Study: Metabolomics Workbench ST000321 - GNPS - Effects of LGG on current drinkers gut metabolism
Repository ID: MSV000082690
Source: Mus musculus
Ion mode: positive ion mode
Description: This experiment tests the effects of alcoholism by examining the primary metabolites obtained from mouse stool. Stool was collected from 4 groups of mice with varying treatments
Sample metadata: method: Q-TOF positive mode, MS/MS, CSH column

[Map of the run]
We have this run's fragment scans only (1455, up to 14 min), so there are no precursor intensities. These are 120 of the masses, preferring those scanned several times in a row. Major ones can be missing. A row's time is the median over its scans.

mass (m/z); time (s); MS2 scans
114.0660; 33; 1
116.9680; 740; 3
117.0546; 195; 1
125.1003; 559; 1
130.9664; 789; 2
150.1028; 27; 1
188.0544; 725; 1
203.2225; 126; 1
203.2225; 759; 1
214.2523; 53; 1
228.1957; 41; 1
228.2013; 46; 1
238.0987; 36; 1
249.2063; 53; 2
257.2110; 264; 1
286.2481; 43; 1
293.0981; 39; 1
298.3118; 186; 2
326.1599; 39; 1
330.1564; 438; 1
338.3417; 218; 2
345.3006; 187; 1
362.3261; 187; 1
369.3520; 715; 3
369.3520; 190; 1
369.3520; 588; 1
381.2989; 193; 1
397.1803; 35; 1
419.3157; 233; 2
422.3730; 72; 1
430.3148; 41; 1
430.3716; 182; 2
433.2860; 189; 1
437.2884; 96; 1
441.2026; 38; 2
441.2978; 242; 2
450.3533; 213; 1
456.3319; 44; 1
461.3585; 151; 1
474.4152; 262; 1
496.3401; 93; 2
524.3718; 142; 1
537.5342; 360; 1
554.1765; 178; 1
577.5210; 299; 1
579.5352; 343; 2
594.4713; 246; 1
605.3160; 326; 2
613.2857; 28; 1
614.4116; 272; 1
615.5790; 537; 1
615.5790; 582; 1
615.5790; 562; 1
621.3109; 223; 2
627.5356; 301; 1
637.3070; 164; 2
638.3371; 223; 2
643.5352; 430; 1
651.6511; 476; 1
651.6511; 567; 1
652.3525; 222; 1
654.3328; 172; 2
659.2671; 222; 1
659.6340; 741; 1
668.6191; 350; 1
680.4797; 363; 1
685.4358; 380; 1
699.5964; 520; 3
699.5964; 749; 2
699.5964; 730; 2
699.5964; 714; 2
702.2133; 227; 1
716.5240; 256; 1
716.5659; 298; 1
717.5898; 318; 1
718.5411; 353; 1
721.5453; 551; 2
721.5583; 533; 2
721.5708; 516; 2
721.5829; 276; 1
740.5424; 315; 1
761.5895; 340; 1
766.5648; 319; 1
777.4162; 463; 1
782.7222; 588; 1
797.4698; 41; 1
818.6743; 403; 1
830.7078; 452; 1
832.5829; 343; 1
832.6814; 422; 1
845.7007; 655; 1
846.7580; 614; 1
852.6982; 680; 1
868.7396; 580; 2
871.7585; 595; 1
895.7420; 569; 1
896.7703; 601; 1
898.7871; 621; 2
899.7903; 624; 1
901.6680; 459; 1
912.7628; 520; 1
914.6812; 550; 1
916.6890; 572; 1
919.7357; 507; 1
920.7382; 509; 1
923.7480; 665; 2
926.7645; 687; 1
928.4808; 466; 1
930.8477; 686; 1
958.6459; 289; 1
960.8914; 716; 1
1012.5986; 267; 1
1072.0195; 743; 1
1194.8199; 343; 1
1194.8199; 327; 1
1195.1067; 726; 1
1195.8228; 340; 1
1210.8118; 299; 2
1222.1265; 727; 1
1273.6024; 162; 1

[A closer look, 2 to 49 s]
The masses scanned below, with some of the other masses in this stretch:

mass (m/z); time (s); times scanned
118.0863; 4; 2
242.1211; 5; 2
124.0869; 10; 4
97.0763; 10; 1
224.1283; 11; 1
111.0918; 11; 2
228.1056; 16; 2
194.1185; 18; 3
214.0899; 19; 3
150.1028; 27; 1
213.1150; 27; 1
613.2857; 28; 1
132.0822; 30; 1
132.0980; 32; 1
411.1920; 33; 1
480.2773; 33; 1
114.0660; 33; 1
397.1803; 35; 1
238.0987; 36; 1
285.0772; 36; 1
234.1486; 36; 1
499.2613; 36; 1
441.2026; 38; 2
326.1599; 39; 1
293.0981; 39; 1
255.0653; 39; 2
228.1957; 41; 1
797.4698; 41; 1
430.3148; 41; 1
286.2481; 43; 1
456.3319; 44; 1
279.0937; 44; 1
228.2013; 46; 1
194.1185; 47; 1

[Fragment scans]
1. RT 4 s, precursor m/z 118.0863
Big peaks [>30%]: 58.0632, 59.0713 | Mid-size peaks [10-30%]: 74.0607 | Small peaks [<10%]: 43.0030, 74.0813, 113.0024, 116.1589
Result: Composition C5H12NO2+; not identified further. Some main peaks are unassigned, so the spectrum may be mixed.

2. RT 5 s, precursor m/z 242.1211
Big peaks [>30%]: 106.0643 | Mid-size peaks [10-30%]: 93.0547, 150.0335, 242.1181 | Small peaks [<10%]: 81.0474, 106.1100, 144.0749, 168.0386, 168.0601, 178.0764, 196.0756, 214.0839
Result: Ion C12H20NO2S+, likely [M+H]+ of C12H19NO2S; structure open. This scan alone may not settle the call.
Peak assignments: 242.1181 C12H20NO2S+ precursor; 106.0643 C7H8N+

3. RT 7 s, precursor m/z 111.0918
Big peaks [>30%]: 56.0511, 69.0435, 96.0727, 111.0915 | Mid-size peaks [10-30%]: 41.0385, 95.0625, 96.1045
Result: Composition C6H11N2+; not identified further. This scan alone may not settle the call. Some main peaks are unassigned, so the spectrum may be mixed.

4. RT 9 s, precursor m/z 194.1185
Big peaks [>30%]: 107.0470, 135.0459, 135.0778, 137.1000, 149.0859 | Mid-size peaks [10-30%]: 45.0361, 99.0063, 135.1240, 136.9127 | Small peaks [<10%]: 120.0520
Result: Composition C11H16NO2+; not identified further. This scan alone may not settle the call. Some main peaks are unassigned, so the spectrum may be mixed.

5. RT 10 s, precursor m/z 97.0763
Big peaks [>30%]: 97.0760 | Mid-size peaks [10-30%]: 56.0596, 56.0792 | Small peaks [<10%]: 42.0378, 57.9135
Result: Composition C5H9N2+; not identified further. This scan alone may not settle the call.

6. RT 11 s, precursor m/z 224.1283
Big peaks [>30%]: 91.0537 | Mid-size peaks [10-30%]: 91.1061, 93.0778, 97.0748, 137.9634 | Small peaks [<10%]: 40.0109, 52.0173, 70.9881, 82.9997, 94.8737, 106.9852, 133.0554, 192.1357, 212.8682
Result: Tentative composition C12H18NO3+.
Peak assignments: 91.0537 C7H7+; 52.0173 C3H2N+

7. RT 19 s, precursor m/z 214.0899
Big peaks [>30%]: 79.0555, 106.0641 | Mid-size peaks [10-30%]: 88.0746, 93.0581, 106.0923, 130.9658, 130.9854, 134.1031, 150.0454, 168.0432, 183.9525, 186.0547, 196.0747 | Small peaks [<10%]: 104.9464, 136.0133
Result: Tentative composition C10H16NO2S+.

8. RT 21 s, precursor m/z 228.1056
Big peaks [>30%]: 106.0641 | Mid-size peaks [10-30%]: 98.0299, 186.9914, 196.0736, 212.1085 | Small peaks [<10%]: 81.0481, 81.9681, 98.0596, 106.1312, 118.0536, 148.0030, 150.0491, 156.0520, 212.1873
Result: Ion C11H18NO2S+, likely [M+H]+ of C11H17NO2S; structure open. This scan alone may not settle the call.
Peak assignments: 106.0641 C7H8N+

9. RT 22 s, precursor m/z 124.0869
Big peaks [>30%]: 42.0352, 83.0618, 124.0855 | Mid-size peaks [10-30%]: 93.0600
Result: Composition C6H10N3+; not identified further. This scan alone may not settle the call.

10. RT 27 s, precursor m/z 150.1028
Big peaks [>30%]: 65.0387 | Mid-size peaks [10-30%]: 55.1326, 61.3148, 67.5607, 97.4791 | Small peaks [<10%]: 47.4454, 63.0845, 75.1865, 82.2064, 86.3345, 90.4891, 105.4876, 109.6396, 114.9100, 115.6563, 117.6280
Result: Ion C8H12N3+, likely [M+H]+ of C8H11N3; structure open.
Ranked candidates for C8H11N3 [M+H]+: 2-benzylguanidine, NC(N)=NCc1ccccc1: 0.37; C=CC=C(C)C=CN=CN=N: 0.04; not listed: 0.59
Peak assignments: 65.0387 C5H5+

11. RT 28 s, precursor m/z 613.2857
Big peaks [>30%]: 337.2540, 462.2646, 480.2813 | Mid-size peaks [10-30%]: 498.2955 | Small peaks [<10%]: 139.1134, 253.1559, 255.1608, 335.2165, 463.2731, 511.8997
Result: Composition C26H49N2O10S2+; not identified further.

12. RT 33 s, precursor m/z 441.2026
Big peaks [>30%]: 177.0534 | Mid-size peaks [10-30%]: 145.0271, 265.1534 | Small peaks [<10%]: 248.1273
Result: C24H28N2O6, [M+H]+: Diferuloyl putrescine or an isomer (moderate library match). COc1cc(C=CC(=O)NCCCCNC(=O)C=Cc2ccc(O)c(OC)c2)ccc1O. Class: Benzenoids / Phenols.
Peak assignments: 265.1534 C14H21N2O3+; 248.1273 C14H18NO3+; 177.0534 C10H9O3+; 145.0271 C9H5O2+

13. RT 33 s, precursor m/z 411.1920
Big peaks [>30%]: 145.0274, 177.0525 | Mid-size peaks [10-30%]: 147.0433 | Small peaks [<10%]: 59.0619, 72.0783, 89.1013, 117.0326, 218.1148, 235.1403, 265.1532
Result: Tentative composition C23H27N2O5+. This spectrum alone may not be enough to confirm it. Some main peaks are unassigned, so the spectrum may be mixed.

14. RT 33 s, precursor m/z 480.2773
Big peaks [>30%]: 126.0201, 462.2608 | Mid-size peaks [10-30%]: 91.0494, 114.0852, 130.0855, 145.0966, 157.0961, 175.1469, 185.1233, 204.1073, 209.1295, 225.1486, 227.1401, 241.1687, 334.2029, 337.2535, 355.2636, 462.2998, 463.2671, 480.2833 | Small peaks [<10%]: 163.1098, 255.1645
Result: By mass alone: 157.0961 C7H13N2O2+, 145.0966 C6H13N2O2+, 130.0855 C6H12NO2+. No formula scored well. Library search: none.

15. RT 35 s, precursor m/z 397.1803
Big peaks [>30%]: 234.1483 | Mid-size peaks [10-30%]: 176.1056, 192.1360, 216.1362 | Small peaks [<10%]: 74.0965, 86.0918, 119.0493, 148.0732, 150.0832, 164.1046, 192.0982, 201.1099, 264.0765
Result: Tentative composition C19H29N2O5S+.
Peak assignments: 234.1483 C14H20NO2+; 176.1056 C11H14NO+

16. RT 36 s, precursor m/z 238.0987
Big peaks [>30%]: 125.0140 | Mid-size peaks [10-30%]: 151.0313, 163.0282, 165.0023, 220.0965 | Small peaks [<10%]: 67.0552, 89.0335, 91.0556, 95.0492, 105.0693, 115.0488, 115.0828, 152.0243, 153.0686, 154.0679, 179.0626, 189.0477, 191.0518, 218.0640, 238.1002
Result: By mass alone: 105.0693 C8H9+, 95.0492 C6H7O+. No formula scored well. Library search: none.

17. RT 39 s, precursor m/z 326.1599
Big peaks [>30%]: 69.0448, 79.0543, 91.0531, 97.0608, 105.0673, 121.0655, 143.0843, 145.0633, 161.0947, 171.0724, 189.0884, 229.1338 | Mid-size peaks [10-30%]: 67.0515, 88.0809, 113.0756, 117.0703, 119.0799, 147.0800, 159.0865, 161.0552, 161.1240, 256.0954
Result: Tentative composition C16H24NO6+. Some main peaks are unassigned, so the spectrum may be mixed.

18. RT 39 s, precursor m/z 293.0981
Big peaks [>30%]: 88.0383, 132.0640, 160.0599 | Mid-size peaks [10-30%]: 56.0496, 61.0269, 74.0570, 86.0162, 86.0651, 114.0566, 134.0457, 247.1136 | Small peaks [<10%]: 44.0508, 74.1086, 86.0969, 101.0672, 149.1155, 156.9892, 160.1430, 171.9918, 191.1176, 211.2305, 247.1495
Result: Tentative composition C10H17N2O8+. This spectrum alone may not be enough to confirm it.
Ranked candidates for C10H16N2O8 [M+H]+: EDTA, O=C(O)CN(CCN(CC(=O)O)CC(=O)O)CC(=O)O: 0.48; not listed: 0.52
Peak assignments: 160.0599 C6H10NO4+; 132.0640 C5H10NO3+; 88.0383 C3H6NO2+; 86.0969 C5H12N+; 56.0496 C3H6N+

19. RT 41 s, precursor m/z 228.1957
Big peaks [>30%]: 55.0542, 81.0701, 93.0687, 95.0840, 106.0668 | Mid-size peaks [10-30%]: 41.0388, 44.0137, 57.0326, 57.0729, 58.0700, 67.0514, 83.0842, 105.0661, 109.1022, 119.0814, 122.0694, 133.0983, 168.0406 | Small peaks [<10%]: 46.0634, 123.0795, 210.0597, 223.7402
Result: Composition C13H26NO2+; not identified further. This scan alone may not settle the call. Some main peaks are unassigned, so the spectrum may be mixed.

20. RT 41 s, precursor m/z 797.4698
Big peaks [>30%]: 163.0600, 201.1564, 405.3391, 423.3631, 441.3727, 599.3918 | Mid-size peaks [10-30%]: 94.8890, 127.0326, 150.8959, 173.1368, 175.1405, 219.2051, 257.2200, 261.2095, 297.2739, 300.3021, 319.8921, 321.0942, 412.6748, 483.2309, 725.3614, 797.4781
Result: Ion C42H69O14+, likely [M+H]+ of C42H68O14; structure open.

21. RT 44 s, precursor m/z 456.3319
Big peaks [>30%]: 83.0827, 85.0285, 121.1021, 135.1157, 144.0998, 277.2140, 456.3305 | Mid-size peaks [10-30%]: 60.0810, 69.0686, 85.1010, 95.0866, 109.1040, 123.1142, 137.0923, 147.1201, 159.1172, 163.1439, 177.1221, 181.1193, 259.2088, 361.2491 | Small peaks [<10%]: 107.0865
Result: acylcarnitine; CAR 18:2;O2; C25H45NO6; [M+H]+. Only the carbons, unsaturation and extra oxygens of the chain are known.
Peak assignments: 456.3305 C25H46NO6+ precursor; 135.1157 C10H15+; 85.1010 C6H13+; 85.0285 C4H5O2+; 60.0810 C3H10N+

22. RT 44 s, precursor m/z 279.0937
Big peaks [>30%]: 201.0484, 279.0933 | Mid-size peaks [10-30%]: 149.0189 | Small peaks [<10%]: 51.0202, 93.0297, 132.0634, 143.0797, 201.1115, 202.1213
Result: Composition C18H16OP+; not identified further.

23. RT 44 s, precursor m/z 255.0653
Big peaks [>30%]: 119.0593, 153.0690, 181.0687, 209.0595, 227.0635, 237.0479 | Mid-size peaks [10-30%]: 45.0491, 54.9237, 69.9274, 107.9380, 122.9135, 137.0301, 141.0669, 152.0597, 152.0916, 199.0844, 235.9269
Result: Precursor loses CH2O2 to 209.0595. By mass alone: 152.0916 C5H14NO4+. No formula scored well. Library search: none.

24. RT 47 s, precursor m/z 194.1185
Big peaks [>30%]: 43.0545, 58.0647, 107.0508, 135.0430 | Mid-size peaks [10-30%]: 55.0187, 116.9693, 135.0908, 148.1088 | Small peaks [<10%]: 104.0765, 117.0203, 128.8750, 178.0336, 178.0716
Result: Tentative composition C11H16NO2+. This scan alone may not settle the call.
Peak assignments: 135.0430 C8H7O2+; 58.0647 C3H8N+; 43.0545 C3H7+

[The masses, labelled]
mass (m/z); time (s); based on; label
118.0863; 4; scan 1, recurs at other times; probably C5H12NO2+ (the spectrum may be mixed) (perhaps background, or a peak's tail)
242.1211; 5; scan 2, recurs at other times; probably C12H19NO2S [M+H]+ (perhaps background, or a peak's tail)
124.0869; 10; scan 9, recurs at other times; probably C6H10N3+ (perhaps background, or a peak's tail)
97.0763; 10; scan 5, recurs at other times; probably C5H9N2+ (perhaps background, or a peak's tail)
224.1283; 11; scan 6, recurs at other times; tentatively C12H18NO3+ (perhaps background, or a peak's tail)
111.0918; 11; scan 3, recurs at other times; probably C6H11N2+ (the spectrum may be mixed) (perhaps background, or a peak's tail)
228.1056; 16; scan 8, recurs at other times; probably C11H17NO2S [M+H]+ (perhaps background, or a peak's tail)
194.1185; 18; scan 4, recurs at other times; probably C11H16NO2+ (the spectrum may be mixed) (perhaps background, or a peak's tail)
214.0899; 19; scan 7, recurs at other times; tentatively C10H16NO2S+ (perhaps background, or a peak's tail)
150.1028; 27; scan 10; probably C8H11N3 [M+H]+
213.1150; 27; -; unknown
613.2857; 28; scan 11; probably C26H49N2O10S2+
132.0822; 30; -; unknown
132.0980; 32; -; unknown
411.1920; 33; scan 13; tentatively C23H27N2O5+ (the spectrum may be mixed)
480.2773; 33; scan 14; unknown
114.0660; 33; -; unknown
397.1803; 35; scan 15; tentatively C19H29N2O5S+
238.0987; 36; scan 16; unknown
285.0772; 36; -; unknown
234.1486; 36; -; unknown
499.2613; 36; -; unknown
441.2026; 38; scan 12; tentatively Diferuloyl putrescine or an isomer, C24H28N2O6 [M+H]+
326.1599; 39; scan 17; tentatively C16H24NO6+ (the spectrum may be mixed)
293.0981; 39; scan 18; tentatively C10H17N2O8+
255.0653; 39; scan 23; unknown
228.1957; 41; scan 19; probably C13H26NO2+ (the spectrum may be mixed)
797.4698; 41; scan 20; probably C42H68O14 [M+H]+
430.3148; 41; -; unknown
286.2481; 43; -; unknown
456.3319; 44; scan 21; CAR 18:2;O2, C25H45NO6 [M+H]+
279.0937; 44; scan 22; probably C18H16OP+
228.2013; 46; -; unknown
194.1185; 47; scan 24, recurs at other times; tentatively C11H16NO2+ (perhaps background, or a peak's tail)